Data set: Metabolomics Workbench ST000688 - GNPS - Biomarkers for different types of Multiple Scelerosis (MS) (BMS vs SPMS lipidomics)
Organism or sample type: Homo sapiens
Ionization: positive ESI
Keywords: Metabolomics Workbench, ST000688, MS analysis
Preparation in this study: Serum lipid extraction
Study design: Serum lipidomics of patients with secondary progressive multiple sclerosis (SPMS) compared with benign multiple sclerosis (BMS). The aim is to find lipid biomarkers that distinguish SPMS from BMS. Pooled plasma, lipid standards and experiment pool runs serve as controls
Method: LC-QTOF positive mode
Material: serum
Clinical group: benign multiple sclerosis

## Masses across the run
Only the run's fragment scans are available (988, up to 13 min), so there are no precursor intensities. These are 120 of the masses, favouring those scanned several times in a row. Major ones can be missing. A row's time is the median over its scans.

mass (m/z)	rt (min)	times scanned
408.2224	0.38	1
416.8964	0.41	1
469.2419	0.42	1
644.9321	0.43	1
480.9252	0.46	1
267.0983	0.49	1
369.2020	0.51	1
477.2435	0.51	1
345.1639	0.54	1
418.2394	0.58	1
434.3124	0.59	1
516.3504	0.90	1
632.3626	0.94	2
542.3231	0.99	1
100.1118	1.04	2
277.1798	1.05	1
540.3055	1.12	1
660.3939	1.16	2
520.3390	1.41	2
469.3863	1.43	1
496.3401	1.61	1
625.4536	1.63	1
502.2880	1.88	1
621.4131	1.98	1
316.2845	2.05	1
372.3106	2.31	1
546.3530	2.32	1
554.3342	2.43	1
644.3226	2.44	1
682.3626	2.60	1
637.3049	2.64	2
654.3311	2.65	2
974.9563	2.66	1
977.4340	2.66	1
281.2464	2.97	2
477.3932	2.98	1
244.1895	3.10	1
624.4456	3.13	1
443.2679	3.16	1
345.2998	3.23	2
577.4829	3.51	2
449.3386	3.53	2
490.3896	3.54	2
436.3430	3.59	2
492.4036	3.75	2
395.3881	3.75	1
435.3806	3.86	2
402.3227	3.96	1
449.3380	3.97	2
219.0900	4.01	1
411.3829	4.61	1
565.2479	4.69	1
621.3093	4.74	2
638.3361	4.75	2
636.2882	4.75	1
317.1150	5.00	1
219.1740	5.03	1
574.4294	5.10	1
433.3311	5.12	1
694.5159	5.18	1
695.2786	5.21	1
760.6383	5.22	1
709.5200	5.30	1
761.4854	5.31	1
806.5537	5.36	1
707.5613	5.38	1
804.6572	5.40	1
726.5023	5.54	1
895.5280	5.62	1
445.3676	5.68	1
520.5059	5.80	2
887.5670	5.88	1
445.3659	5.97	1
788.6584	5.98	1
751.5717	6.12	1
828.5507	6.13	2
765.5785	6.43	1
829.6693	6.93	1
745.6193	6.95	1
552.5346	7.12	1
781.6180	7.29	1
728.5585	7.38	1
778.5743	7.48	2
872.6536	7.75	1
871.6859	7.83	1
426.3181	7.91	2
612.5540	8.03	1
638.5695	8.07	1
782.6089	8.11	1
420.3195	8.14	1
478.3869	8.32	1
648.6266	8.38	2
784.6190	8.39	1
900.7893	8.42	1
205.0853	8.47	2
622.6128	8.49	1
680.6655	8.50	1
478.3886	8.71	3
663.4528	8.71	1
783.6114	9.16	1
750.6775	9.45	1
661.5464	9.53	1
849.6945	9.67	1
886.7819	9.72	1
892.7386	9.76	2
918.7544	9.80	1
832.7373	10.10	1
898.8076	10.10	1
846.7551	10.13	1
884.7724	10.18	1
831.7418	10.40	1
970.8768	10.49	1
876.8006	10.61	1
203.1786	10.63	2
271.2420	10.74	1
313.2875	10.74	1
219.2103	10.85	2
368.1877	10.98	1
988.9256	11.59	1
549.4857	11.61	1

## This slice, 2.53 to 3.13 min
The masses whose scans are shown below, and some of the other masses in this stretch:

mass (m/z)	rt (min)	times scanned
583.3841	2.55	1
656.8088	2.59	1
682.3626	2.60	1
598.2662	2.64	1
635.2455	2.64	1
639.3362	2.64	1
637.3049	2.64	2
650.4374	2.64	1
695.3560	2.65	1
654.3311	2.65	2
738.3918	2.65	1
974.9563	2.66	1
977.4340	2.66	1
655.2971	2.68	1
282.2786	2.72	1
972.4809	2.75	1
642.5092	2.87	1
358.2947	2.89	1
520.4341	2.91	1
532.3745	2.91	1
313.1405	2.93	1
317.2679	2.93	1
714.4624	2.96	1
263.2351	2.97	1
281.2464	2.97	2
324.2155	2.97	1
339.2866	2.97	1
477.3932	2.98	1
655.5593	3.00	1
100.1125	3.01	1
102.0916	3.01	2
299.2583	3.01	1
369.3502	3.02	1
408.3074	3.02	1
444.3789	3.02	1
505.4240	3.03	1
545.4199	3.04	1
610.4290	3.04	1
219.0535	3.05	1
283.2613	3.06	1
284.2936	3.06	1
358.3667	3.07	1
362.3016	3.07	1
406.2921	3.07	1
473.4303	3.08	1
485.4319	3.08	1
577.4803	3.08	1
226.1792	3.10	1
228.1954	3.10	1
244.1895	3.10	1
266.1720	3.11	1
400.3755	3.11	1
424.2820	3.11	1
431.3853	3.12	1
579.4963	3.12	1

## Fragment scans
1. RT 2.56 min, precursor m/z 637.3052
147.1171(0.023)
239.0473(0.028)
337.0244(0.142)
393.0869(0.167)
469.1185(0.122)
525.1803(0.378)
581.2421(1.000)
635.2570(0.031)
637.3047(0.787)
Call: Best ion formula, uncertain: C33H51O8P2+. Another ion of the same compound would help confirm this. (p = 0.76).
Peaks:
  393.0869 C15H23O8P2+
  469.1185 C21H27O8P2+
  525.1803 C25H35O8P2+
  581.2421 C29H43O8P2+
  637.3047 precursor

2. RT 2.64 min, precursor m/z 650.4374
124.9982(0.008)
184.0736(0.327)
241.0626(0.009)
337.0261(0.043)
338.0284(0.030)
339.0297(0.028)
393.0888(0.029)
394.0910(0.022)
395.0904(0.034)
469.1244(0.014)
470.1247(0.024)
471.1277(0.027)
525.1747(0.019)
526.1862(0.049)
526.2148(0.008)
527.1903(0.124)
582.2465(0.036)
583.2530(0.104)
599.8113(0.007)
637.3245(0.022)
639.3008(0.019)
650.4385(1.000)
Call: Likely the lipid PC 25:1;O (C33H64NO9P, [M+H]+).

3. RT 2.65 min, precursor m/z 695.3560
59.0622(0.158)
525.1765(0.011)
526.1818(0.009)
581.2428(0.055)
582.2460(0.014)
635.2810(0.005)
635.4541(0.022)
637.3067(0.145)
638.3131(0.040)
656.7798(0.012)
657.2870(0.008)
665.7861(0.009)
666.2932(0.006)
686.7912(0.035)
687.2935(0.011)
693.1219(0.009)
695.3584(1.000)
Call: Best ion formula, uncertain: C35H57N2O8P2+. Another ion of the same compound would help confirm this. (p = 0.69).
Peaks:
  525.1765 C25H35O8P2+
  581.2428 C29H43O8P2+
  637.3067 C33H51O8P2+
  638.3131 C33H52O8P2+•
  695.3584 precursor

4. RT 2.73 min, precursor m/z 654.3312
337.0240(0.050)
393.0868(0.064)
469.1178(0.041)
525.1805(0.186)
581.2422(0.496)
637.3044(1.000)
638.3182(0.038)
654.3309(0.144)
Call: [M+NH4]+ of C33H50O8P2; best candidate, uncertain: CC(C)(C)c1ccc(OP2(=O)OCC3(CO2)COP(=O)(Oc2ccc(C(C)(C)C)cc2C(C)(C)C)OC3)c(C(C)(C)C)c1. (p = 0.63).
Peaks:
  393.0868 C15H23O8P2+
  469.1178 C21H27O8P2+
  525.1805 C25H35O8P2+
  581.2422 C29H43O8P2+
  637.3044 C33H51O8P2+
  654.3309 precursor
Chance of each structure for C33H50O8P2 [M+NH4]+:
  CC(C)(C)c1ccc(OP2(=O)OCC3(CO2)COP(=O)(Oc2ccc(C(C)(C)C)cc2C(C)(C)C)OC3)c(C(C)(C)C)c1 (63%)
  not listed (37%)

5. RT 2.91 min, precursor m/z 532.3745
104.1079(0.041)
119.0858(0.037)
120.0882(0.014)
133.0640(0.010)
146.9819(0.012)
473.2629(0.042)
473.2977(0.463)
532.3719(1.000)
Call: Likely the lipid PC O-18:0 (C26H56NO6P, [M+Na]+). (p = 0.72).
Peaks:
  119.0858 C9H11+
  473.2977 C23H47NaO6P+
  532.3719 precursor

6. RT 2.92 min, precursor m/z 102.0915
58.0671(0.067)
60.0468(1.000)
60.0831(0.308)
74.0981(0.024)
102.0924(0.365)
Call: Best ion formula, uncertain: C5H12NO+. Some main peaks are unassigned, so the spectrum may be mixed.

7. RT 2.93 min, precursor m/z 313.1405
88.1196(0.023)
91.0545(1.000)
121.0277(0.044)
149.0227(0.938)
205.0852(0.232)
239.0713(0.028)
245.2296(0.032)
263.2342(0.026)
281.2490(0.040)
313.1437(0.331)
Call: [M+H]+ of C19H20O4; a weak lead is Benzyl butyl phthalate, CCCCOC(=O)c1ccccc1C(=O)OCc1ccccc1 or something close to it. (p = 0.58). Class: Benzene and substituted derivatives.
Peaks:
  91.0545 C7H7+
  121.0277 C7H5O2+
  149.0227 C8H5O3+
  205.0852 C12H13O3+
  313.1437 precursor

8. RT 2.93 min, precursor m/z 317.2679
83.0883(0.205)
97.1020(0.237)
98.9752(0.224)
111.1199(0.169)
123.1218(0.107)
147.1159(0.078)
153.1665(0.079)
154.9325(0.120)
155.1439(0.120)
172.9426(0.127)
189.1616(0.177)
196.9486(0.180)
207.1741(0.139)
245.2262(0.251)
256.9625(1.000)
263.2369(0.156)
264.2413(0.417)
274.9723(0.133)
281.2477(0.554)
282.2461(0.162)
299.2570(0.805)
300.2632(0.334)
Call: C18H37O4+; most likely C18H36O4 as [M+H]+. No structure assigned.

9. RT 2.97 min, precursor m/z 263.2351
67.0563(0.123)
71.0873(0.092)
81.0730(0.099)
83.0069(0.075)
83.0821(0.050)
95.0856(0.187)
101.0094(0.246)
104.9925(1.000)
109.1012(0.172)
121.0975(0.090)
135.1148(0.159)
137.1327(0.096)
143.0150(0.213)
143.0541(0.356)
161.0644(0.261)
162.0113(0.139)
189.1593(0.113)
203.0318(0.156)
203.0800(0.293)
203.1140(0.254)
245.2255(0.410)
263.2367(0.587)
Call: Best ion formula, uncertain: C18H31O+. This scan alone may not settle the call.

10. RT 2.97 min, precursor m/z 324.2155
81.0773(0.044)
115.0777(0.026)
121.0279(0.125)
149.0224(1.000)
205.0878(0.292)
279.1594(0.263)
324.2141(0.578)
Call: Ranked ion formulas (unconfirmed): C18H30NO4+, score 0.52. Top candidate: [M+H]+ of C18H29NO4. If C18H30NO4+: fragments: 279.1594 C16H23O4+, 149.0224 C8H5O3+, 121.0279 C7H5O2+.

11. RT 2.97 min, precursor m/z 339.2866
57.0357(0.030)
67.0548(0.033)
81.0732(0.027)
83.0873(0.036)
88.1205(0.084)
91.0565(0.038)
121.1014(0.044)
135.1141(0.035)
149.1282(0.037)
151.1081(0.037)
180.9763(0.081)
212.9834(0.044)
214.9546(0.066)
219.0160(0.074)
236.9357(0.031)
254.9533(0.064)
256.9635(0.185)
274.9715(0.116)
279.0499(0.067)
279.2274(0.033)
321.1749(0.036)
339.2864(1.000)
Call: Low-mass fragments fit 149.1282 C6H17N2O2+, 121.1014 C9H13+, 67.0548 C5H7+.

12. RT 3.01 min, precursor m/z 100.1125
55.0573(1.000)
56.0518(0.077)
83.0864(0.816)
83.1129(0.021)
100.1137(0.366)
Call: Composition C6H14N+; not identified further.

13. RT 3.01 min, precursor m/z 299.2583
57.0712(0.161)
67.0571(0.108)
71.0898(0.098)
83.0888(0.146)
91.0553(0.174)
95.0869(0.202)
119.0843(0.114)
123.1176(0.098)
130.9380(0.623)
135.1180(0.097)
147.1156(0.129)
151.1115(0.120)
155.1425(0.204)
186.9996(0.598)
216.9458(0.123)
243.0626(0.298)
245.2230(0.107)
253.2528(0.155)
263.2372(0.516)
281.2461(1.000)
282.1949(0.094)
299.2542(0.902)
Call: Neutral losses: 2 H2O to 263.2372, CH2O2 to 253.2528. Low-mass fragments fit 123.1176 C9H15+.

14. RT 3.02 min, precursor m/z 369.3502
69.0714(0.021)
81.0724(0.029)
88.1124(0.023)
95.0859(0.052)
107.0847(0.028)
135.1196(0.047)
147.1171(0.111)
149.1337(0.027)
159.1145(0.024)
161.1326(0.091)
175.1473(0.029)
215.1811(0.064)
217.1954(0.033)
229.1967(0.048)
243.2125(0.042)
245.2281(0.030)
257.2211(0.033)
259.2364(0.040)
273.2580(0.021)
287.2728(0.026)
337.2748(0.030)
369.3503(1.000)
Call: Composition C27H45+; not identified further.

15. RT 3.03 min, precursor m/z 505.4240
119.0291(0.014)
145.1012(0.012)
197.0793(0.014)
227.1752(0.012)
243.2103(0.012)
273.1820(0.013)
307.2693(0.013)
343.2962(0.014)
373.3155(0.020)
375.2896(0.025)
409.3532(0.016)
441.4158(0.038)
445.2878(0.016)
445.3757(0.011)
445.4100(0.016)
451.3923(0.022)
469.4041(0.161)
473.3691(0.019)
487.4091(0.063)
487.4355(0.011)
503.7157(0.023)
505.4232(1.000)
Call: Best ion formula, uncertain: C32H57O4+. (p = 0.80).
Peaks:
  145.1012 C11H13+
  243.2103 C18H27+
  375.2896 C24H39O3+
  451.3923 C32H51O+
  469.4041 C32H53O2+
  505.4232 precursor

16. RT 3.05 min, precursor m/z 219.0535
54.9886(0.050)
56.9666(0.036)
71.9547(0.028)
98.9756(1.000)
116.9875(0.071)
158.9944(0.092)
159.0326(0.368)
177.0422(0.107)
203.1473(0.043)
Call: Likely metal adduct ion. (p = 0.60)

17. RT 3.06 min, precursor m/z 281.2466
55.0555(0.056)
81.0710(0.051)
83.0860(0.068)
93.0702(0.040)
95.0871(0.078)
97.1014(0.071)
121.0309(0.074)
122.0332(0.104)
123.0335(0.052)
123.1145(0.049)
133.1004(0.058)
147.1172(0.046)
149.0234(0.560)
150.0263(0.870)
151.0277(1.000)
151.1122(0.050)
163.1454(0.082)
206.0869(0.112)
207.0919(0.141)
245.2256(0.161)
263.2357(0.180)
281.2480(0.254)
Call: Comes out with scan 8, and the two masses fit one molecule, C18H36O4, as [M+H]+ there and [M+H-2H2O]+ here. So this ion is probably C18H33O2+.

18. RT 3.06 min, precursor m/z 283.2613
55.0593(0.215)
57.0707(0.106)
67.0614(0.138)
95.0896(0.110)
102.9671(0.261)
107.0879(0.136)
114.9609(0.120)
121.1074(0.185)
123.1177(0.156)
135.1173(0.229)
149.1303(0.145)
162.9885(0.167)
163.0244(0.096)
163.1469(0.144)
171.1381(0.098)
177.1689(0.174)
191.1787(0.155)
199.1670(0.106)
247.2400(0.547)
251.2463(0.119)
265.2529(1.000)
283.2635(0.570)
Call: Best ion formula, uncertain: C18H35O2+. Possibly formed in the source.

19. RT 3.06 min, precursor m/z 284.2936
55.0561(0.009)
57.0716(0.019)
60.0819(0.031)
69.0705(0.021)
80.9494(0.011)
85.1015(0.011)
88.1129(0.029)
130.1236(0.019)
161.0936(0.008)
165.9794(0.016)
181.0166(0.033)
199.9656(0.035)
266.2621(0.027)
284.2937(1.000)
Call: Best ion formula, uncertain: C18H38NO+. This scan alone may not settle the call.

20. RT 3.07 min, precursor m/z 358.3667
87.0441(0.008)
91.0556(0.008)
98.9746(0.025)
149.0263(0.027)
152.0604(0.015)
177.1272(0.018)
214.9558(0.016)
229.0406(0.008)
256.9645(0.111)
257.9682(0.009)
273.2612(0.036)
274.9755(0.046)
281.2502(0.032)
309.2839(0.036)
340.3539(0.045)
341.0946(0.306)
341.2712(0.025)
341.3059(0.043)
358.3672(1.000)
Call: Best ion formula, uncertain: C22H48NO2+.

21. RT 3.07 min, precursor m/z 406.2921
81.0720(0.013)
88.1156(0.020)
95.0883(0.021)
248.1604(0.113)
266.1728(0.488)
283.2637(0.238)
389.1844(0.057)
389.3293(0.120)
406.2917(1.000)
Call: Best ion formula, uncertain: C22H41NNaO4+. (p = 0.69).
Peaks:
  248.1604 C13H23NNaO2+
  266.1728 C13H25NNaO3+
  283.2637 C18H35O2+
  406.2917 precursor

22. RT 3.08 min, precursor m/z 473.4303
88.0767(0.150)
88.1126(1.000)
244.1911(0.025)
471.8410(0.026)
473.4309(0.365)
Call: Low-mass fragments fit 88.1126 C5H14N+. Ranked ion formulas (unconfirmed): C27H57N2O4+, score 0.48.

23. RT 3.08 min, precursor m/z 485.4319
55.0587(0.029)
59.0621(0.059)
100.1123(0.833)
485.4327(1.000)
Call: Best ion formula, uncertain: C28H57N2O4+. (p = 0.59).
Peaks:
  100.1123 C6H14N+
  485.4327 precursor

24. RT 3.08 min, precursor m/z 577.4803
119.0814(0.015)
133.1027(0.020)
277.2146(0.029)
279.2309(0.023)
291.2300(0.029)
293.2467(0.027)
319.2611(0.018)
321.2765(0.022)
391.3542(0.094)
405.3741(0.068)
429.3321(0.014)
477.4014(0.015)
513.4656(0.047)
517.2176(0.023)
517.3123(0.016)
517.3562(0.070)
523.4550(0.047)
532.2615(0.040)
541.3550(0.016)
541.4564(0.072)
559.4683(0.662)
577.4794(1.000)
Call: Best ion formula, uncertain: C36H65O5+. (p = 0.56).
Peaks:
  277.2146 C18H29O2+
  291.2300 C19H31O2+
  293.2467 C19H33O2+
  391.3542 C26H47O2+
  405.3741 C27H49O2+
  513.4656 C35H61O2+
  559.4683 C36H63O4+
  577.4794 precursor

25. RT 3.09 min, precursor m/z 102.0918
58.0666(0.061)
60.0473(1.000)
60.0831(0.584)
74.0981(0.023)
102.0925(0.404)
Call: Best ion formula, uncertain: C5H12NO+.

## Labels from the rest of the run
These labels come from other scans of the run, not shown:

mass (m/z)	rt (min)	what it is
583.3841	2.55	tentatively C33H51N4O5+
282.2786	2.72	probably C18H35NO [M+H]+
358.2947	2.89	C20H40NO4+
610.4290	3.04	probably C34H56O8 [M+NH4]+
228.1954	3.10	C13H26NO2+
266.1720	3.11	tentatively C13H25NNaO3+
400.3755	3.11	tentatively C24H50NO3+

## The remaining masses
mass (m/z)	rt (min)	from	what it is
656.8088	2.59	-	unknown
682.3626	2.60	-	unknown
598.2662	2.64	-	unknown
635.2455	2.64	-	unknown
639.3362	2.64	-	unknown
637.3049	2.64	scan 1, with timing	probably [M+H]+ of the molecule that gives 654.3311 (C33H50O8P2), usually a lab contaminant
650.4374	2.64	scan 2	likely PC 25:1;O, C33H64NO9P [M+H]+
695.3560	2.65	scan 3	tentatively C35H57N2O8P2+
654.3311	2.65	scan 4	tentatively CC(C)(C)c1ccc(OP2(=O)OCC3(CO2)COP(=O)(Oc2ccc(C(C)(C)C)cc2C(C)(C)C)OC3)c(C(C)(C)C)c1, C33H50O8P2 [M+NH4]+, usually a lab contaminant
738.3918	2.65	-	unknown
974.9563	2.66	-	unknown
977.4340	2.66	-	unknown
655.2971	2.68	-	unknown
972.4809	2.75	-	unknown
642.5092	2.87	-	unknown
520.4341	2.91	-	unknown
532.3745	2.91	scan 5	likely PC O-18:0, C26H56NO6P [M+Na]+
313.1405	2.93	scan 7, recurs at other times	tentatively Benzyl butyl phthalate or an isomer, C19H20O4 [M+H]+, usually a lab contaminant (perhaps background, or a peak's tail)
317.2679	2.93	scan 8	probably C18H36O4 [M+H]+
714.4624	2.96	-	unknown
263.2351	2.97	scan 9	tentatively C18H31O+
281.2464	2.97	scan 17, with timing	probably [M+H-2H2O]+ of the molecule that gives 317.2679 (C18H36O4)
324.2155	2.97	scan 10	unknown
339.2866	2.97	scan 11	unknown
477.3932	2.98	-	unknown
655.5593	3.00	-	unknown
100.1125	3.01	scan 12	probably C6H14N+
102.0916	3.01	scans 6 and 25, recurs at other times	tentatively C5H12NO+ (the spectrum may be mixed) (perhaps background, or a peak's tail)
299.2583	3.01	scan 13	unknown
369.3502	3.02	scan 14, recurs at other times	probably C27H45+ (perhaps background, or a peak's tail)
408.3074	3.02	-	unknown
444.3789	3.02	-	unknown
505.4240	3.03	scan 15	tentatively C32H57O4+
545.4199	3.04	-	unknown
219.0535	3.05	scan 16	probably a metal adduct ion
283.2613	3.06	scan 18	tentatively C18H35O2+
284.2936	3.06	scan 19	tentatively C18H38NO+
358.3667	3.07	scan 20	tentatively C22H48NO2+
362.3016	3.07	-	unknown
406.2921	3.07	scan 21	tentatively C22H41NNaO4+
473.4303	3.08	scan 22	unknown
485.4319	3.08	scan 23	tentatively C28H57N2O4+
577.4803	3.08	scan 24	tentatively C36H65O5+
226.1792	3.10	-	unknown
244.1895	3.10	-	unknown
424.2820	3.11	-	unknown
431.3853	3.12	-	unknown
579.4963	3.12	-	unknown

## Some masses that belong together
- At 2.65 min, 2 masses probably come from one molecule, tentatively CC(C)(C)c1ccc(OP2(=O)OCC3(CO2)COP(=O)(Oc2ccc(C(C)(C)C)cc2C(C)(C)C)OC3)c(C(C)(C)C)c1 (C33H50O8P2), usually a lab contaminant: 654.3311 [M+NH4]+ and 637.3049 [M+H]+.
- At 2.93 min, 2 masses probably come from one molecule, C18H36O4: 317.2679 [M+H]+ and 281.2464 [M+H-2H2O]+.